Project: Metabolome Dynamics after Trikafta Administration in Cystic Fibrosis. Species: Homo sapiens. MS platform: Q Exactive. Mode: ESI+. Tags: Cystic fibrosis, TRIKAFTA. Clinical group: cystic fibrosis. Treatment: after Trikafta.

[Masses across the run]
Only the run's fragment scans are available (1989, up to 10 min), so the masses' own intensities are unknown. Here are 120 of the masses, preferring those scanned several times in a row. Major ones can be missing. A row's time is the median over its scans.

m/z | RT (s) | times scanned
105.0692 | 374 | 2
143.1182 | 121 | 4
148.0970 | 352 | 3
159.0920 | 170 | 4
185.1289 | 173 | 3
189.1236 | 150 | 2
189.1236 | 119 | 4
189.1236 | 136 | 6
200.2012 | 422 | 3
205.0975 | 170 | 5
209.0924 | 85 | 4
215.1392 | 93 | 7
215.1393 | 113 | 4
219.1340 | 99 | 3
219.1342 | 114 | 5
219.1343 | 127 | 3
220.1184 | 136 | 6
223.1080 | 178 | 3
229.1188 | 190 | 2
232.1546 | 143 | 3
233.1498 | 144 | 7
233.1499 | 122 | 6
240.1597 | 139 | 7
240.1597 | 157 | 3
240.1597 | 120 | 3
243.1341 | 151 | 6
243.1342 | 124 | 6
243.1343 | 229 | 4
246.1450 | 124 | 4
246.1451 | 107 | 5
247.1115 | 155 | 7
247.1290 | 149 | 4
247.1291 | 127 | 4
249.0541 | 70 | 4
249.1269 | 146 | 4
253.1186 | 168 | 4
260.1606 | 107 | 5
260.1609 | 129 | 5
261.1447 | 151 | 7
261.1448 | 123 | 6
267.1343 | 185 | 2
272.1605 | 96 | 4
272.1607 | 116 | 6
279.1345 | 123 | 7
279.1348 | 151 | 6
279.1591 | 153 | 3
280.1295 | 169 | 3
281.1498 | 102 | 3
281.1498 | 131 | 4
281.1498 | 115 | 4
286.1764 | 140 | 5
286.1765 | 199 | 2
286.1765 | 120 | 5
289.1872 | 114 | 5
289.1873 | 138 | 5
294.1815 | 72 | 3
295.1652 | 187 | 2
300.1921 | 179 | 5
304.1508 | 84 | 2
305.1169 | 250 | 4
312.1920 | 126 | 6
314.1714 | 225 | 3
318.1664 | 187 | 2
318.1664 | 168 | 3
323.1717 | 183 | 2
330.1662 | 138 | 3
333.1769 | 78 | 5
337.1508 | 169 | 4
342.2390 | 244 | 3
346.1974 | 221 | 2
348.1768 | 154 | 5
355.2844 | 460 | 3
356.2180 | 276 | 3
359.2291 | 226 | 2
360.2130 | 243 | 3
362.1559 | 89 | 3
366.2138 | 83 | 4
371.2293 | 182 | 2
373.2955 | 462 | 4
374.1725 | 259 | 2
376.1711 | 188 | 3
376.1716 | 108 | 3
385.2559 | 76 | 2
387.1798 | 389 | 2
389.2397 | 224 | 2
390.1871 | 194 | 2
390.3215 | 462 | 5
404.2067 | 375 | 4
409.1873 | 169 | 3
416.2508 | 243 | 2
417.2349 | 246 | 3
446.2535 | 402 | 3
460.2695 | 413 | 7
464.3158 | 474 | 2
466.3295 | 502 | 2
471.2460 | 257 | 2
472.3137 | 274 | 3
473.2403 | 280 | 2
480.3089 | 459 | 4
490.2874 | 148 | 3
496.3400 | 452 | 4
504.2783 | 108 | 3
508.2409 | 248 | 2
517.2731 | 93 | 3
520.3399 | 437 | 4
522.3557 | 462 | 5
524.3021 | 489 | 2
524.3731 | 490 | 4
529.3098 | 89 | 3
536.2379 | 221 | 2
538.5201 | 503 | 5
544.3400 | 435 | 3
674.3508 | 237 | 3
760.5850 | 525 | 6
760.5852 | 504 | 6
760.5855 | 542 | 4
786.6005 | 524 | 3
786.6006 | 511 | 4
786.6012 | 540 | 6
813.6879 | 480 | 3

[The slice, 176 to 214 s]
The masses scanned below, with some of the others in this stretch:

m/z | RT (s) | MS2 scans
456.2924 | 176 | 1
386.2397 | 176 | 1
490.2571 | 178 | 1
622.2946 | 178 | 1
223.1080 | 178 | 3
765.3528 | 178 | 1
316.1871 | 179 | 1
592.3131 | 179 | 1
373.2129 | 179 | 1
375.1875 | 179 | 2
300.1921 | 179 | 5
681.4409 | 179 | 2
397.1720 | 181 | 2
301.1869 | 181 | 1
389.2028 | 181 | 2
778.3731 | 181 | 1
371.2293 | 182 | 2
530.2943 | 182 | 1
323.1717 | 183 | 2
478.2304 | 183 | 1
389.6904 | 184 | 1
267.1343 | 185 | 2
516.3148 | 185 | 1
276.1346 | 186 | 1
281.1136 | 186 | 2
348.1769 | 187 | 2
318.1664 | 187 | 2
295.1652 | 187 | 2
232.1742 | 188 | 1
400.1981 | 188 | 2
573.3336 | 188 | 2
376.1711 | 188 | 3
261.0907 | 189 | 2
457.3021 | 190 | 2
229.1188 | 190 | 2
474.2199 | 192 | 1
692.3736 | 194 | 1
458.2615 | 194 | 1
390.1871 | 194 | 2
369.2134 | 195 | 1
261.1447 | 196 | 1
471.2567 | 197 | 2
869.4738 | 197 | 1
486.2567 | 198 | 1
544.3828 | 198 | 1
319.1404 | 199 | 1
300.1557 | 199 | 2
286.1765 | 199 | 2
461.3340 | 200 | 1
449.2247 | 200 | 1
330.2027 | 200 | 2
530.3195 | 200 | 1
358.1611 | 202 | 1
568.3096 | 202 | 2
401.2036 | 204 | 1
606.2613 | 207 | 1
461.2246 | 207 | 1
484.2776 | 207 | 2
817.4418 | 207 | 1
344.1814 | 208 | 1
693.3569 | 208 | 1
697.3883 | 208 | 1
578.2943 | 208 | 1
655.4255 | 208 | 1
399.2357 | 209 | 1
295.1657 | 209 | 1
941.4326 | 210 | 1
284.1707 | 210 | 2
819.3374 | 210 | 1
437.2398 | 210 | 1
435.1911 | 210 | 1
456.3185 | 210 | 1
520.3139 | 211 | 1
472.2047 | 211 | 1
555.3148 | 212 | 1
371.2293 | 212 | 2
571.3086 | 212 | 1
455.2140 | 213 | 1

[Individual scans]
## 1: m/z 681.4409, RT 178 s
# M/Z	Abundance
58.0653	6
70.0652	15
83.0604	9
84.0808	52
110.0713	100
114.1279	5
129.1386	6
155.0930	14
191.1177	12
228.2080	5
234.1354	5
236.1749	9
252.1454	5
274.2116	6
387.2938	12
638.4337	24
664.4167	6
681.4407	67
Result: C31H57N10O7+; most likely C31H56N10O7 as [M+H]+. No structure assigned.
Peak assignments:
58.0653: C3H8N+
70.0652: C4H8N+
83.0604: C4H7N2+
84.0808: C5H10N+
110.0713: C5H8N3+
114.1279: C7H16N+
129.1386: C7H17N2+
155.0930: C6H11N4O+
191.1177: C11H15N2O+
228.2080: C12H26N3O+
234.1354: C11H16N5O+
252.1454: C11H18N5O2+
387.2938: C15H35N10O2+
638.4337: C30H56N9O6+ loss of HNCO
664.4167: C31H54N9O7+ loss of NH3
681.4407: precursor

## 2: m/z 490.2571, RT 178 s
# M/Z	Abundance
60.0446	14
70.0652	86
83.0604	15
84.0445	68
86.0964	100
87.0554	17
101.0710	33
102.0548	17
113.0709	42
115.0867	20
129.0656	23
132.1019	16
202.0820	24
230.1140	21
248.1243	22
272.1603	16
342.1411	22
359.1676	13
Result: Small ions: 132.1019 C6H14NO2+, 129.0656 C5H9N2O2+, 115.0867 C5H11N2O+, 113.0709 C5H9N2O+, 102.0548 C4H8NO2+, 101.0710 C4H9N2O+, 87.0554 C3H7N2O+, 86.0964 C5H12N+, 84.0445 C4H6NO+, 83.0604 C4H7N2+, 70.0652 C4H8N+, 60.0446 C2H6NO+. Commonly read as 86.0964 (leucine or isoleucine immonium), 84.0445 (glutamate or glutamine fragment), 70.0652 (proline immonium), though other structures fit. No confident formula. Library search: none.

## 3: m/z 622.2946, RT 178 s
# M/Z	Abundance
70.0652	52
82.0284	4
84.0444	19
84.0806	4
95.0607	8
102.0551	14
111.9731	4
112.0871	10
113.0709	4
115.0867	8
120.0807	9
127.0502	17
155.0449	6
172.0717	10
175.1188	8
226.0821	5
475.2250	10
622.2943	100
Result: C26H40N9O9+; most likely C26H39N9O9 as [M+H]+. No structure assigned. Likely class: Carboxylic acids and derivatives.
Peak assignments:
70.0652: C4H8N+
82.0284: C4H4NO+
84.0444: C4H6NO+
84.0806: C5H10N+
95.0607: C5H7N2+
102.0551: C4H8NO2+
112.0871: C5H10N3+
113.0709: C5H9N2O+
115.0867: C5H11N2O+
120.0807: C8H10N+
127.0502: C5H7N2O2+
155.0449: C6H7N2O3+
172.0717: C6H10N3O3+
175.1188: C6H15N4O2+
226.0821: C9H12N3O4+
475.2250: C17H31N8O8+
622.2943: precursor
Candidates for C26H39N9O9 [M+H]+, with the chance of each:
21% N=C(N)NCCCC(NC(=O)C(CCC(=O)O)NC(=O)C(CC(N)=O)NC(=O)CN)C(=O)NC(Cc1ccccc1)C(=O)O (in silico)
79% something else

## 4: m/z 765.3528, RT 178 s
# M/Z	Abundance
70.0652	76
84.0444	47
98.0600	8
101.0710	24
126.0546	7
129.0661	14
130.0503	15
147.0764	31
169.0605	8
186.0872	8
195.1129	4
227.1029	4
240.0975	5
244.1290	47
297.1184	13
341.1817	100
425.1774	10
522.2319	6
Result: C32H49N10O12+; most likely C32H48N10O12 as [M+H]+. No structure assigned.
Peak assignments:
70.0652: C4H8N+
84.0444: C4H6NO+
98.0600: C5H8NO+
101.0710: C4H9N2O+
126.0546: C6H8NO2+
129.0661: C5H9N2O2+
130.0503: C5H8NO3+
147.0764: C5H11N2O3+
169.0605: C7H9N2O3+
186.0872: C7H12N3O3+
227.1029: C10H15N2O4+
240.0975: C10H14N3O4+
244.1290: C10H18N3O4+
Candidates for C32H48N10O12 [M+H]+, with the chance of each:
21% NC(=O)CCC(NC(=O)C1CCCN1C(=O)C1CCCN1C(=O)C(CCC(N)=O)NC(=O)C(CCC(N)=O)NC(=O)CNC(=O)C1CCC(=O)N1)C(=O)O (in silico)
79% something else

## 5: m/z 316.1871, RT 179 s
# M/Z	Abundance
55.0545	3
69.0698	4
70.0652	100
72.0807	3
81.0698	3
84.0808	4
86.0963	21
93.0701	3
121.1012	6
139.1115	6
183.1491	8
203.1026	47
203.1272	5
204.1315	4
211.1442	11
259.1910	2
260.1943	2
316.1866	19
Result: Tentatively Leu-Pro-Ser, CC(C)CC(N)C(=O)N1CCCC1C(=O)NC(CO)C(=O)O or a related isomer (C14H25N3O5, [M+H]+).
Peak assignments:
70.0652: C4H8N+
84.0808: C5H10N+
86.0963: C5H12N+
121.1012: C9H13+
139.1115: C9H15O+
183.1491: C10H19N2O+
203.1026: C8H15N2O4+
203.1272: C10H19O4+
211.1442: C11H19N2O2+
316.1866: precursor

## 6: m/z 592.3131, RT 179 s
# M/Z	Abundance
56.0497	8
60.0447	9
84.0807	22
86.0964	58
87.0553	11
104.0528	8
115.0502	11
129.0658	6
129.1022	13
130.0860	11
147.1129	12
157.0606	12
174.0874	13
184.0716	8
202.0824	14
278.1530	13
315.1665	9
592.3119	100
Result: C24H46N7O8S+; most likely C24H45N7O8S as [M+H]+. No structure assigned. Likely class: Polypeptides.
Peak assignments:
56.0497: C3H6N+
60.0447: C2H6NO+
84.0807: C5H10N+
86.0964: C5H12N+
87.0553: C3H7N2O+
104.0528: C4H10NS+
115.0502: C4H7N2O2+
129.0658: C5H9N2O2+
129.1022: C6H13N2O+
130.0860: C6H12NO2+
147.1129: C6H15N2O2+
157.0606: C6H9N2O3+
174.0874: C6H12N3O3+
184.0716: C7H10N3O3+
202.0824: C7H12N3O4+
315.1665: C13H23N4O5+
592.3119: precursor
Candidates for C24H45N7O8S [M+H]+, with the chance of each:
44% CCC(C)C(NC(=O)C(CO)NC(=O)C(N)CC(N)=O)C(=O)NC(CCSC)C(=O)NC(CCCCN)C(=O)O
56% something else

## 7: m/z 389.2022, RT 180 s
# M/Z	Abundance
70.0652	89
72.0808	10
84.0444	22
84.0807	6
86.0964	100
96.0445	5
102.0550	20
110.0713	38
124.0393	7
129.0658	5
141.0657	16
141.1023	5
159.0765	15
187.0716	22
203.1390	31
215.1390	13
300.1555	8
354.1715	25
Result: C16H29N4O7+; most likely C16H28N4O7 as [M+H]+. No structure assigned. This scan alone may not settle the call.
Peak assignments:
70.0652: C4H8N+
72.0808: C4H10N+
84.0444: C4H6NO+
84.0807: C5H10N+
86.0964: C5H12N+
96.0445: C5H6NO+
102.0550: C4H8NO2+
110.0713: C5H8N3+
124.0393: C6H6NO2+
129.0658: C5H9N2O2+
141.0657: C6H9N2O2+
141.1023: C7H13N2O+
159.0765: C6H11N2O3+
187.0716: C7H11N2O4+
203.1390: C9H19N2O3+
215.1390: C10H19N2O3+
300.1555: C13H22N3O5+ loss of C3H7NO2

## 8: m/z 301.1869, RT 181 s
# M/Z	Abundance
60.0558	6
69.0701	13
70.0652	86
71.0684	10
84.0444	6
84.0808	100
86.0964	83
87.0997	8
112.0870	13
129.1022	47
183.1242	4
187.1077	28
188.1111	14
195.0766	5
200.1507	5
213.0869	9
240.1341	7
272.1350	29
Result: Tentative composition C13H25N4O4+. This ion alone may not settle the call.
Peak assignments:
69.0701: C5H9+
70.0652: C4H8N+
84.0444: C4H6NO+
84.0808: C5H10N+
86.0964: C5H12N+
112.0870: C5H10N3+
129.1022: C6H13N2O+
183.1242: C8H15N4O+
187.1077: C8H15N2O3+
213.0869: C9H13N2O4+ loss of C4H12N2
240.1341: C11H18N3O3+ loss of C2H7NO

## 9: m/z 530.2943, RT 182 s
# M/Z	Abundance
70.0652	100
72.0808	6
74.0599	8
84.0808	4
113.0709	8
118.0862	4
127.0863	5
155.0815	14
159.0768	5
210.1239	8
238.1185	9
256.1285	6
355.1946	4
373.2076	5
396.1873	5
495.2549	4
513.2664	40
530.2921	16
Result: Tentative composition C22H40N7O8+.
Peak assignments:
70.0652: C4H8N+
72.0808: C4H10N+
74.0599: C3H8NO+
84.0808: C5H10N+
113.0709: C5H9N2O+
118.0862: C5H12NO2+
127.0863: C6H11N2O+
155.0815: C7H11N2O2+
159.0768: C6H11N2O3+
210.1239: C10H16N3O2+
238.1185: C11H16N3O3+
256.1285: C11H18N3O4+
373.2076: C16H29N4O6+
396.1873: C17H26N5O6+
513.2664: C22H37N6O8+ loss of NH3
530.2921: precursor

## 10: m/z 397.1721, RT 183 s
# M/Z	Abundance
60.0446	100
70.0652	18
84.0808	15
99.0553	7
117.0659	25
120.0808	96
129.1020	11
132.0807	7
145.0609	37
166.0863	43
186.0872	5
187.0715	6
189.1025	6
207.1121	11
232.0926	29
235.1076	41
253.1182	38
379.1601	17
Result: C17H25N4O7+; most likely C17H24N4O7 as [M+H]+. No structure assigned.
Peak assignments:
60.0446: C2H6NO+
70.0652: C4H8N+
84.0808: C5H10N+
99.0553: C4H7N2O+
117.0659: C4H9N2O2+
120.0808: C8H10N+
129.1020: C6H13N2O+
132.0807: C9H10N+
145.0609: C5H9N2O3+
166.0863: C9H12NO2+
186.0872: C7H12N3O3+
187.0715: C7H11N2O4+
189.1025: C11H13N2O+
207.1121: C11H15N2O2+
232.0926: C8H14N3O5+
235.1076: C12H15N2O3+
253.1182: C12H17N2O4+
379.1601: C17H23N4O6+ loss of H2O
Candidates for C17H24N4O7 [M+H]+, with the chance of each:
19% NC(CO)C(=O)NCC(=O)NC(CO)C(=O)NC(Cc1ccccc1)C(=O)O (in silico)
9% NCC(=O)NC(CO)C(=O)NC(CO)C(=O)NC(Cc1ccccc1)C(=O)O
72% something else

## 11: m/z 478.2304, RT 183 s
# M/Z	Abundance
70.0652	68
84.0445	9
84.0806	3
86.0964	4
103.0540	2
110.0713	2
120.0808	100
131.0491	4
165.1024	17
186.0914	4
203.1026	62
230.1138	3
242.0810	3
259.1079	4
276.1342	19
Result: C22H32N5O7+; most likely C22H31N5O7 as [M+H]+. No structure assigned.
Peak assignments:
70.0652: C4H8N+
84.0445: C4H6NO+
120.0808: C8H10N+
165.1024: C9H13N2O+
203.1026: C8H15N2O4+
259.1079: C14H15N2O3+
276.1342: C14H18N3O3+
Candidates for C22H31N5O7 [M+H]+, with the chance of each:
21% NC(=O)CCC(NC(=O)C(N)Cc1ccccc1)C(=O)N1CCCC1C(=O)NC(CO)C(=O)O (in silico)
79% something else

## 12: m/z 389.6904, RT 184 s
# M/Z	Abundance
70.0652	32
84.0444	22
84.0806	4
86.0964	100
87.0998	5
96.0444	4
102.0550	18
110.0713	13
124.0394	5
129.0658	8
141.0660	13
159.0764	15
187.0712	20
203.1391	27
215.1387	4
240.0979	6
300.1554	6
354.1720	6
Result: Small ions: 159.0764 C6H11N2O3+, 141.0660 C6H9N2O2+, 129.0658 C5H9N2O2+, 124.0394 C6H6NO2+, 110.0713 C5H8N3+, 102.0550 C4H8NO2+, 86.0964 C5H12N+, 84.0444 C4H6NO+, 70.0652 C4H8N+. Commonly read as 86.0964 (leucine or isoleucine immonium), 84.0444 (glutamate or glutamine fragment), 70.0652 (proline immonium), though other structures fit. No confident formula. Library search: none.

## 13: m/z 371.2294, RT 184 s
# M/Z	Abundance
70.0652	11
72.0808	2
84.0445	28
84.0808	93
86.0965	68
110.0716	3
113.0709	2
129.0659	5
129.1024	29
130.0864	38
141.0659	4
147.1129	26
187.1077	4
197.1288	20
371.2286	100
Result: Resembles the [M+H]+ spectrum of PyroGlu-Pro-Lys (NCCCCC(NC(=O)C1CCCN1C(=O)C1CCC(=O)N1)C(=O)O, m/z 355.1976); the precursor differs by +CH4. That gives C17H30N4O5 ([M+H]+). The scaffold is a hypothesis.
Peak assignments:
70.0652: C4H8N+
84.0445: C4H6NO+
84.0808: C5H10N+
86.0965: C5H12N+
129.1024: C6H13N2O+
130.0864: C6H12NO2+
147.1129: C6H15N2O2+
197.1288: C10H17N2O2+
371.2286: precursor

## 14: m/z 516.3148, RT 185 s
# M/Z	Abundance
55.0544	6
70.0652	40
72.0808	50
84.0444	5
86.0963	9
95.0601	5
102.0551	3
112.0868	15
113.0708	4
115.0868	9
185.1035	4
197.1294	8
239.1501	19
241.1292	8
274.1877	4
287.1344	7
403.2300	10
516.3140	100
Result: C22H42N7O7+; most likely C22H41N7O7 as [M+H]+. No structure assigned.
Peak assignments:
55.0544: C4H7+
70.0652: C4H8N+
72.0808: C4H10N+
84.0444: C4H6NO+
86.0963: C5H12N+
95.0601: C5H7N2+
102.0551: C4H8NO2+
112.0868: C5H10N3+
113.0708: C5H9N2O+
115.0868: C5H11N2O+
185.1035: C7H13N4O2+
197.1294: C10H17N2O2+
239.1501: C11H19N4O2+
274.1877: C11H24N5O3+
287.1344: C11H19N4O5+
403.2300: C16H31N6O6+
516.3140: precursor
Candidates for C22H41N7O7 [M+H]+, with the chance of each:
9% CC(C)CC(NC(=O)C(CCC(=O)O)NC(=O)C(CCCNC(=N)N)NC(=O)C(N)C(C)C)C(=O)O (in silico)
4% CCC(C)C(NC(=O)C(CCC(=O)O)NC(=O)C(CCCNC(=N)N)NC(=O)C(N)C(C)C)C(=O)O (in silico)
87% something else

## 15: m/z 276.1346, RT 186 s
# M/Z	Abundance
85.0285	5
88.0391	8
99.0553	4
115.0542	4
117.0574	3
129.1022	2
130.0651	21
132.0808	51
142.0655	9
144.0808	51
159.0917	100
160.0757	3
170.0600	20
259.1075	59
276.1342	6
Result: Composition C14H18N3O3+; not identified further. Likely class: Carboxylic acids and derivatives.
Peak assignments:
85.0285: C4H5O2+
88.0391: C3H6NO2+
130.0651: C9H8N+
132.0808: C9H10N+
142.0655: C10H8N+
144.0808: C10H10N+
159.0917: C10H11N2+
170.0600: C11H8NO+
259.1075: C14H15N2O3+ loss of NH3
276.1342: precursor

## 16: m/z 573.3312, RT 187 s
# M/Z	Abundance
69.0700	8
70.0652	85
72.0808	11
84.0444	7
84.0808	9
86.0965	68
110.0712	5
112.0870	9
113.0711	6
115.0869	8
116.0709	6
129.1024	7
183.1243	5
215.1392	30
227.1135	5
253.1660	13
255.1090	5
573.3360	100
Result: Small ions: 129.1024 C6H13N2O+, 116.0709 C5H10NO2+, 115.0869 C5H11N2O+, 113.0711 C5H9N2O+, 112.0870 C5H10N3+, 110.0712 C5H8N3+, 86.0965 C5H12N+, 84.0808 C5H10N+, 84.0444 C4H6NO+, 72.0808 C4H10N+, 70.0652 C4H8N+, 69.0700 C5H9+. Commonly read as 86.0965 (leucine or isoleucine immonium), 70.0652 (proline immonium), though other structures fit. No confident formula. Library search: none.

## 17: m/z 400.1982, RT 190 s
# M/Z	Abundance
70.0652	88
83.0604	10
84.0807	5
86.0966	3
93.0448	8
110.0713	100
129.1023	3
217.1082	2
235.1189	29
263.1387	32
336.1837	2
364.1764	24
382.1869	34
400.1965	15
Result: Likely NC(Cc1cnc[nH]1)C(=O)N1CCCC1C(=O)NC(Cc1ccccc1)C(=O)O or a close isomer (C20H25N5O4, [M+H]+).
Peak assignments:
70.0652: C4H8N+
83.0604: C4H7N2+
84.0807: C5H10N+
93.0448: C5H5N2+
110.0713: C5H8N3+
235.1189: C11H15N4O2+
263.1387: C14H19N2O3+
364.1764: C20H22N5O2+ loss of 2 H2O
382.1869: C20H24N5O3+ loss of H2O
400.1965: precursor

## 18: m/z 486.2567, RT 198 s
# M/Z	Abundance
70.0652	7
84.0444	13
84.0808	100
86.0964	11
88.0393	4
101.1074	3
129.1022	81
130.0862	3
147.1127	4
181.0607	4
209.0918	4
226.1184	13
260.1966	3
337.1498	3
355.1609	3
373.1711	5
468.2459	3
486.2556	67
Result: Tentative composition C21H36N5O8+.
Peak assignments:
70.0652: C4H8N+
84.0444: C4H6NO+
84.0808: C5H10N+
86.0964: C5H12N+
88.0393: C3H6NO2+
129.1022: C6H13N2O+
181.0607: C8H9N2O3+
209.0918: C10H13N2O3+
226.1184: C10H16N3O3+
373.1711: C15H25N4O7+
486.2556: precursor

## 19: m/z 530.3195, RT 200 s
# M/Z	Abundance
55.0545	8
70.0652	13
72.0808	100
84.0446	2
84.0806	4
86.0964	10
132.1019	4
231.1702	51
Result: Small ions: 86.0964 C5H12N+, 72.0808 C4H10N+, 70.0652 C4H8N+, 55.0545 C4H7+. No confident formula. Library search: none.

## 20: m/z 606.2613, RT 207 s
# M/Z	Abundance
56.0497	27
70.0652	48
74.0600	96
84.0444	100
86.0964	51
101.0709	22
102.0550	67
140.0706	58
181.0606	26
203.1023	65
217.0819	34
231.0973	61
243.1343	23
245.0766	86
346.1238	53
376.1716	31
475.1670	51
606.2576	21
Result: C24H40N5O13+; most likely C24H39N5O13 as [M+H]+. No structure assigned.
Peak assignments:
56.0497: C3H6N+
70.0652: C4H8N+
74.0600: C3H8NO+
84.0444: C4H6NO+
86.0964: C5H12N+
101.0709: C4H9N2O+
102.0550: C4H8NO2+
140.0706: C7H10NO2+
181.0606: C8H9N2O3+
203.1023: C8H15N2O4+
217.0819: C8H13N2O5+
231.0973: C9H15N2O5+
243.1343: C11H19N2O4+
245.0766: C9H13N2O6+
346.1238: C13H20N3O8+
376.1716: C15H26N3O8+
475.1670: C18H27N4O11+
606.2576: precursor

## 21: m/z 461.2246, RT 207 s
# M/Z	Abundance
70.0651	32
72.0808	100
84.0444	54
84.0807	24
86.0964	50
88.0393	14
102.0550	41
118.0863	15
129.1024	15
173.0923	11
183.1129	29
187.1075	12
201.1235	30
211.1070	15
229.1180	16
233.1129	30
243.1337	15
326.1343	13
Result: C19H33N4O9+; most likely C19H32N4O9 as [M+H]+. No structure assigned.
Peak assignments:
70.0651: C4H8N+
72.0808: C4H10N+
84.0444: C4H6NO+
84.0807: C5H10N+
86.0964: C5H12N+
88.0393: C3H6NO2+
102.0550: C4H8NO2+
118.0863: C5H12NO2+
129.1024: C6H13N2O+
173.0923: C7H13N2O3+
183.1129: C9H15N2O2+
187.1075: C8H15N2O3+
201.1235: C9H17N2O3+
211.1070: C10H15N2O3+
229.1180: C10H17N2O4+
233.1129: C9H17N2O5+
243.1337: C11H19N2O4+
326.1343: C14H20N3O6+

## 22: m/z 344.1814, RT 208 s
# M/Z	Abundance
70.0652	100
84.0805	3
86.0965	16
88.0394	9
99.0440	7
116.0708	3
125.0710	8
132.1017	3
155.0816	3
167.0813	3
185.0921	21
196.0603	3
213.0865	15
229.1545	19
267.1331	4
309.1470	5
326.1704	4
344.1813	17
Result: Tentatively Asp-Pro-Ile, CCC(C)C(NC(=O)C1CCCN1C(=O)C(N)CC(=O)O)C(=O)O or a related isomer (C15H25N3O6, [M+H]+).
Peak assignments:
70.0652: C4H8N+
86.0965: C5H12N+
88.0394: C3H6NO2+
99.0440: C5H7O2+
125.0710: C6H9N2O+
185.0921: C8H13N2O3+
213.0865: C9H13N2O4+
229.1545: C11H21N2O3+
344.1813: precursor
Candidates for C15H25N3O6 [M+H]+, with the chance of each:
24% Asp-Pro-Ile, CCC(C)C(NC(=O)C1CCCN1C(=O)C(N)CC(=O)O)C(=O)O
16% Asp-Pro-Leu, CC(C)CC(NC(=O)C1CCCN1C(=O)C(N)CC(=O)O)C(=O)O
60% something else

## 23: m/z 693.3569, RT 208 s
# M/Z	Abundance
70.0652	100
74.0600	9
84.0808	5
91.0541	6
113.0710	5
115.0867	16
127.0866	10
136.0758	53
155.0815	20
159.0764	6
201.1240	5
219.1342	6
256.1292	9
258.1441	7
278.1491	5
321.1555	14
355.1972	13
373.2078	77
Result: C31H49N8O10+; most likely C31H48N8O10 as [M+H]+. No structure assigned.
Peak assignments:
70.0652: C4H8N+
74.0600: C3H8NO+
84.0808: C5H10N+
91.0541: C7H7+
113.0710: C5H9N2O+
115.0867: C5H11N2O+
127.0866: C6H11N2O+
136.0758: C8H10NO+
155.0815: C7H11N2O2+
159.0764: C6H11N2O3+
201.1240: C9H17N2O3+
219.1342: C9H19N2O4+
256.1292: C11H18N3O4+
258.1441: C11H20N3O4+
278.1491: C14H20N3O3+

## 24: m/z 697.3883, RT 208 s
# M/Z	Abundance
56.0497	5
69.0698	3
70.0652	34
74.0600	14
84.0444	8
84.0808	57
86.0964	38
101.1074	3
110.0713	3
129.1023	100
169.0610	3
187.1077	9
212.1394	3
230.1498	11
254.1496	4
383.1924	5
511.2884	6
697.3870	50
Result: Small ions: 129.1023 C6H13N2O+, 86.0964 C5H12N+, 84.0808 C5H10N+, 84.0444 C4H6NO+, 74.0600 C3H8NO+, 70.0652 C4H8N+. Commonly read as 86.0964 (leucine or isoleucine immonium), 84.0808 (lysine or pipecolate immonium), 70.0652 (proline immonium), though other structures fit. No confident formula. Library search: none.

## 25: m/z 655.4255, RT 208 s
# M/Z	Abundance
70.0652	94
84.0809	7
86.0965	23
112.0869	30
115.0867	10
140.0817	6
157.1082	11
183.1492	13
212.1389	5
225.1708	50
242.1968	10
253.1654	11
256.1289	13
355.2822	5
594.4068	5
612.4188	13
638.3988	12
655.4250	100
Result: Neutral losses: NH3 to 638.3988, HNCO to 612.4188. Small ions: 157.1082 C6H13N4O+, 140.0817 C6H10N3O+, 115.0867 C5H11N2O+, 112.0869 C5H10N3+, 86.0965 C5H12N+, 84.0809 C5H10N+, 70.0652 C4H8N+. Commonly read as 86.0965 (leucine or isoleucine immonium), 70.0652 (proline immonium), though other structures fit. Formula candidates: C37H59N4O4S+, score 0.12; C31H60N4NaO9+, score 0.08. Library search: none.

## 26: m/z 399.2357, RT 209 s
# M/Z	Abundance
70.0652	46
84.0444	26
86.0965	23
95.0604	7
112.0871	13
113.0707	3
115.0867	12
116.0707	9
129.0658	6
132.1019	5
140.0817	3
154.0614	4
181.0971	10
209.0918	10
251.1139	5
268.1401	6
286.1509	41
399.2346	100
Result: Reads as magnesium adduct ion (MgC18H35N2O6+).

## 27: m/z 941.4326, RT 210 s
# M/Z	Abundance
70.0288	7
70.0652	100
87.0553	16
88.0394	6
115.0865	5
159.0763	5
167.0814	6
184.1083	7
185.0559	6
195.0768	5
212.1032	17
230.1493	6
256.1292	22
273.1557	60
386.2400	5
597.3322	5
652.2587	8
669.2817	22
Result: Small ions: 167.0814 C8H11N2O2+, 88.0394 C3H6NO2+, 87.0553 C3H7N2O+, 70.0652 C4H8N+, 70.0288 C3H4NO+. Commonly read as 70.0652 (proline immonium), though other structures fit. No confident formula. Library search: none.

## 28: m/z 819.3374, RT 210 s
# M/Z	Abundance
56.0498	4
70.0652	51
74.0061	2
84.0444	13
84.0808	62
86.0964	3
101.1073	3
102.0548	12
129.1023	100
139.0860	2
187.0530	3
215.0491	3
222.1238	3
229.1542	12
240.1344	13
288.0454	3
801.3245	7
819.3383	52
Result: Small ions: 129.1023 C6H13N2O+, 102.0548 C4H8NO2+, 84.0808 C5H10N+, 84.0444 C4H6NO+, 70.0652 C4H8N+. Commonly read as 84.0808 (lysine or pipecolate immonium), 70.0652 (proline immonium), though other structures fit. No confident formula. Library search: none.

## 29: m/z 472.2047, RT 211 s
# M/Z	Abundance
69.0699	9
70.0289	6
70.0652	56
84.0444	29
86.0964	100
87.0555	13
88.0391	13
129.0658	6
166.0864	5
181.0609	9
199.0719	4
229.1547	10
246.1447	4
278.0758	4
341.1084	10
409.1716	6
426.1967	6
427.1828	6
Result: Small ions: 129.0658 C5H9N2O2+, 88.0391 C3H6NO2+, 87.0555 C3H7N2O+, 86.0964 C5H12N+, 84.0444 C4H6NO+, 70.0652 C4H8N+, 70.0289 C3H4NO+, 69.0699 C5H9+. Commonly read as 86.0964 (leucine or isoleucine immonium), 84.0444 (glutamate or glutamine fragment), 70.0652 (proline immonium), though other structures fit. Formula candidates: C19H30N5O9+, score 0.13. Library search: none.

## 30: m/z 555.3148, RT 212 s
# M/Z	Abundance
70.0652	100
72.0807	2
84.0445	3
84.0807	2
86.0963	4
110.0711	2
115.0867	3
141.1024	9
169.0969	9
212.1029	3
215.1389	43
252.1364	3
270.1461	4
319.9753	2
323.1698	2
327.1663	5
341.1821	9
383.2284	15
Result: C25H43N6O8+; most likely C25H42N6O8 as [M+H]+. No structure assigned.
Peak assignments:
70.0652: C4H8N+
86.0963: C5H12N+
141.1024: C7H13N2O+
169.0969: C8H13N2O2+
215.1389: C10H19N2O3+
327.1663: C14H23N4O5+
341.1821: C15H25N4O5+
383.2284: C18H31N4O5+

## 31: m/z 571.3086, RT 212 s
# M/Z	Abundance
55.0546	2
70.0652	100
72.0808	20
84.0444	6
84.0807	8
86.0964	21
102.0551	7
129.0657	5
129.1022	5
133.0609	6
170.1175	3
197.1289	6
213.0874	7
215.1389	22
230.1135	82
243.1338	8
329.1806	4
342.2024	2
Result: Small ions: 129.1022 C6H13N2O+, 129.0657 C5H9N2O2+, 102.0551 C4H8NO2+, 86.0964 C5H12N+, 84.0807 C5H10N+, 84.0444 C4H6NO+, 72.0808 C4H10N+, 70.0652 C4H8N+. Commonly read as 86.0964 (leucine or isoleucine immonium), 70.0652 (proline immonium), though other structures fit. Formula candidates: C25H43N6O9+, score 0.26. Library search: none.

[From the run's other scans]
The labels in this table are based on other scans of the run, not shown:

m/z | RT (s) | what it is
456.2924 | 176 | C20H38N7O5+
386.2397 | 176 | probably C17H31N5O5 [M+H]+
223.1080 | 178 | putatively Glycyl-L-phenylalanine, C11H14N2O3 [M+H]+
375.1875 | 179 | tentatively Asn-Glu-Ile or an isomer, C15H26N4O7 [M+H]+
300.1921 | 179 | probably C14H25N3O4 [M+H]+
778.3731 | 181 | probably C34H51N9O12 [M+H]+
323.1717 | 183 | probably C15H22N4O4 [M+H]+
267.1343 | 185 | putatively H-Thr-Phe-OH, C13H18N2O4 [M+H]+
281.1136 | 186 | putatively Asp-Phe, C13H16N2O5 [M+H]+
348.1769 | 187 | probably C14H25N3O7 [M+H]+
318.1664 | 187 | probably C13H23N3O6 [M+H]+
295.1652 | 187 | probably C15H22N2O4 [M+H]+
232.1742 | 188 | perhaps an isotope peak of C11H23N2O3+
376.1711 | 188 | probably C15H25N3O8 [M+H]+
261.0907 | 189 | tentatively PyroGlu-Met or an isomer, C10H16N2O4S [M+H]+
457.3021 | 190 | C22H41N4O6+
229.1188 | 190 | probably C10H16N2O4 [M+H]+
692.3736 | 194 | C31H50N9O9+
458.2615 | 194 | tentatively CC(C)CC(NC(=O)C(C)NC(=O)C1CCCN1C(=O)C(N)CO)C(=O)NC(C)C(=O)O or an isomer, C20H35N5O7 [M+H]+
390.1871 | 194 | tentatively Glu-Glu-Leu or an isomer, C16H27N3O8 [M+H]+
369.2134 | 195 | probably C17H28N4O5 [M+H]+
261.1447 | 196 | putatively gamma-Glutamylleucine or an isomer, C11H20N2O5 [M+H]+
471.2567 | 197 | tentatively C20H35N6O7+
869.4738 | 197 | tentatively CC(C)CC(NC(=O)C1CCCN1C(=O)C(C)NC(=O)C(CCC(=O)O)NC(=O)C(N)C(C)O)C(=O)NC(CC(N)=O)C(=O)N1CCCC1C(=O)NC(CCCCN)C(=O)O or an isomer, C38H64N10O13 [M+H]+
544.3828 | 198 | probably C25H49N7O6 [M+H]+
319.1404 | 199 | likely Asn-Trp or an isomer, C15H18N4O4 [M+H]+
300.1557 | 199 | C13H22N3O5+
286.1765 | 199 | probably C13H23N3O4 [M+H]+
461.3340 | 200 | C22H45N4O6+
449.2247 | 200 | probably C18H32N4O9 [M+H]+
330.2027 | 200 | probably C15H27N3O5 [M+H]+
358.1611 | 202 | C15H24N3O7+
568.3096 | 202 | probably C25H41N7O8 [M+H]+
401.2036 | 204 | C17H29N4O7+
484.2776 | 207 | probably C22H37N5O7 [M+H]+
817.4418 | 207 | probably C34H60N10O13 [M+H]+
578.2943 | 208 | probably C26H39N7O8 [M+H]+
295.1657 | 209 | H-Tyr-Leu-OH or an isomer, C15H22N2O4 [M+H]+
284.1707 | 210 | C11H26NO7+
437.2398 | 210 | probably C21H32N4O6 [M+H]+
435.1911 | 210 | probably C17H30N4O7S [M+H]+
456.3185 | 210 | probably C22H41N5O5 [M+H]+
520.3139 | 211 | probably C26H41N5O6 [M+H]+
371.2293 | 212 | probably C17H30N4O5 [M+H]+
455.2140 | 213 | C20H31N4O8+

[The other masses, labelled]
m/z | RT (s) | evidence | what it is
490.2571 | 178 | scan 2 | unassigned
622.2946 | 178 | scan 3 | probably C26H39N9O9 [M+H]+
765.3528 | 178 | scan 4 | probably C32H48N10O12 [M+H]+
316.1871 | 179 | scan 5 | tentatively Leu-Pro-Ser or an isomer, C14H25N3O5 [M+H]+
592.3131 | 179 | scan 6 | probably C24H45N7O8S [M+H]+
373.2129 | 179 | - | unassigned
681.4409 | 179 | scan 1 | probably C31H56N10O7 [M+H]+
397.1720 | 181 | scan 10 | probably C17H24N4O7 [M+H]+
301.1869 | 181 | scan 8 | tentatively C13H25N4O4+
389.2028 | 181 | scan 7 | probably C16H28N4O7 [M+H]+
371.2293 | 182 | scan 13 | probably C17H30N4O5 [M+H]+
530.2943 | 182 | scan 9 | tentatively C22H40N7O8+
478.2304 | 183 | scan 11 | probably C22H31N5O7 [M+H]+
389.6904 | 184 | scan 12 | unassigned
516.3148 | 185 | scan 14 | probably C22H41N7O7 [M+H]+
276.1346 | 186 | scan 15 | C14H18N3O3+
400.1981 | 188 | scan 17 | likely NC(Cc1cnc[nH]1)C(=O)N1CCCC1C(=O)NC(Cc1ccccc1)C(=O)O or an isomer, C20H25N5O4 [M+H]+
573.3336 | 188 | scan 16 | unassigned
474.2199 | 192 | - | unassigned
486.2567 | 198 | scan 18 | tentatively C21H36N5O8+
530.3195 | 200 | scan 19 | unassigned
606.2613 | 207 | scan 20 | probably C24H39N5O13 [M+H]+
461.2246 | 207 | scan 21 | probably C19H32N4O9 [M+H]+
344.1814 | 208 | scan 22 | tentatively Asp-Pro-Ile or an isomer, C15H25N3O6 [M+H]+
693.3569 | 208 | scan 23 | probably C31H48N8O10 [M+H]+
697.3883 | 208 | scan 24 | unassigned
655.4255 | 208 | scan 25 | unassigned
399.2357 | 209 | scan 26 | probably a magnesium adduct ion
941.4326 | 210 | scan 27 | unassigned
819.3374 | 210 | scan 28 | unassigned
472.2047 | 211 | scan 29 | unassigned
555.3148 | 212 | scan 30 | probably C25H42N6O8 [M+H]+
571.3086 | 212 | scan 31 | unassigned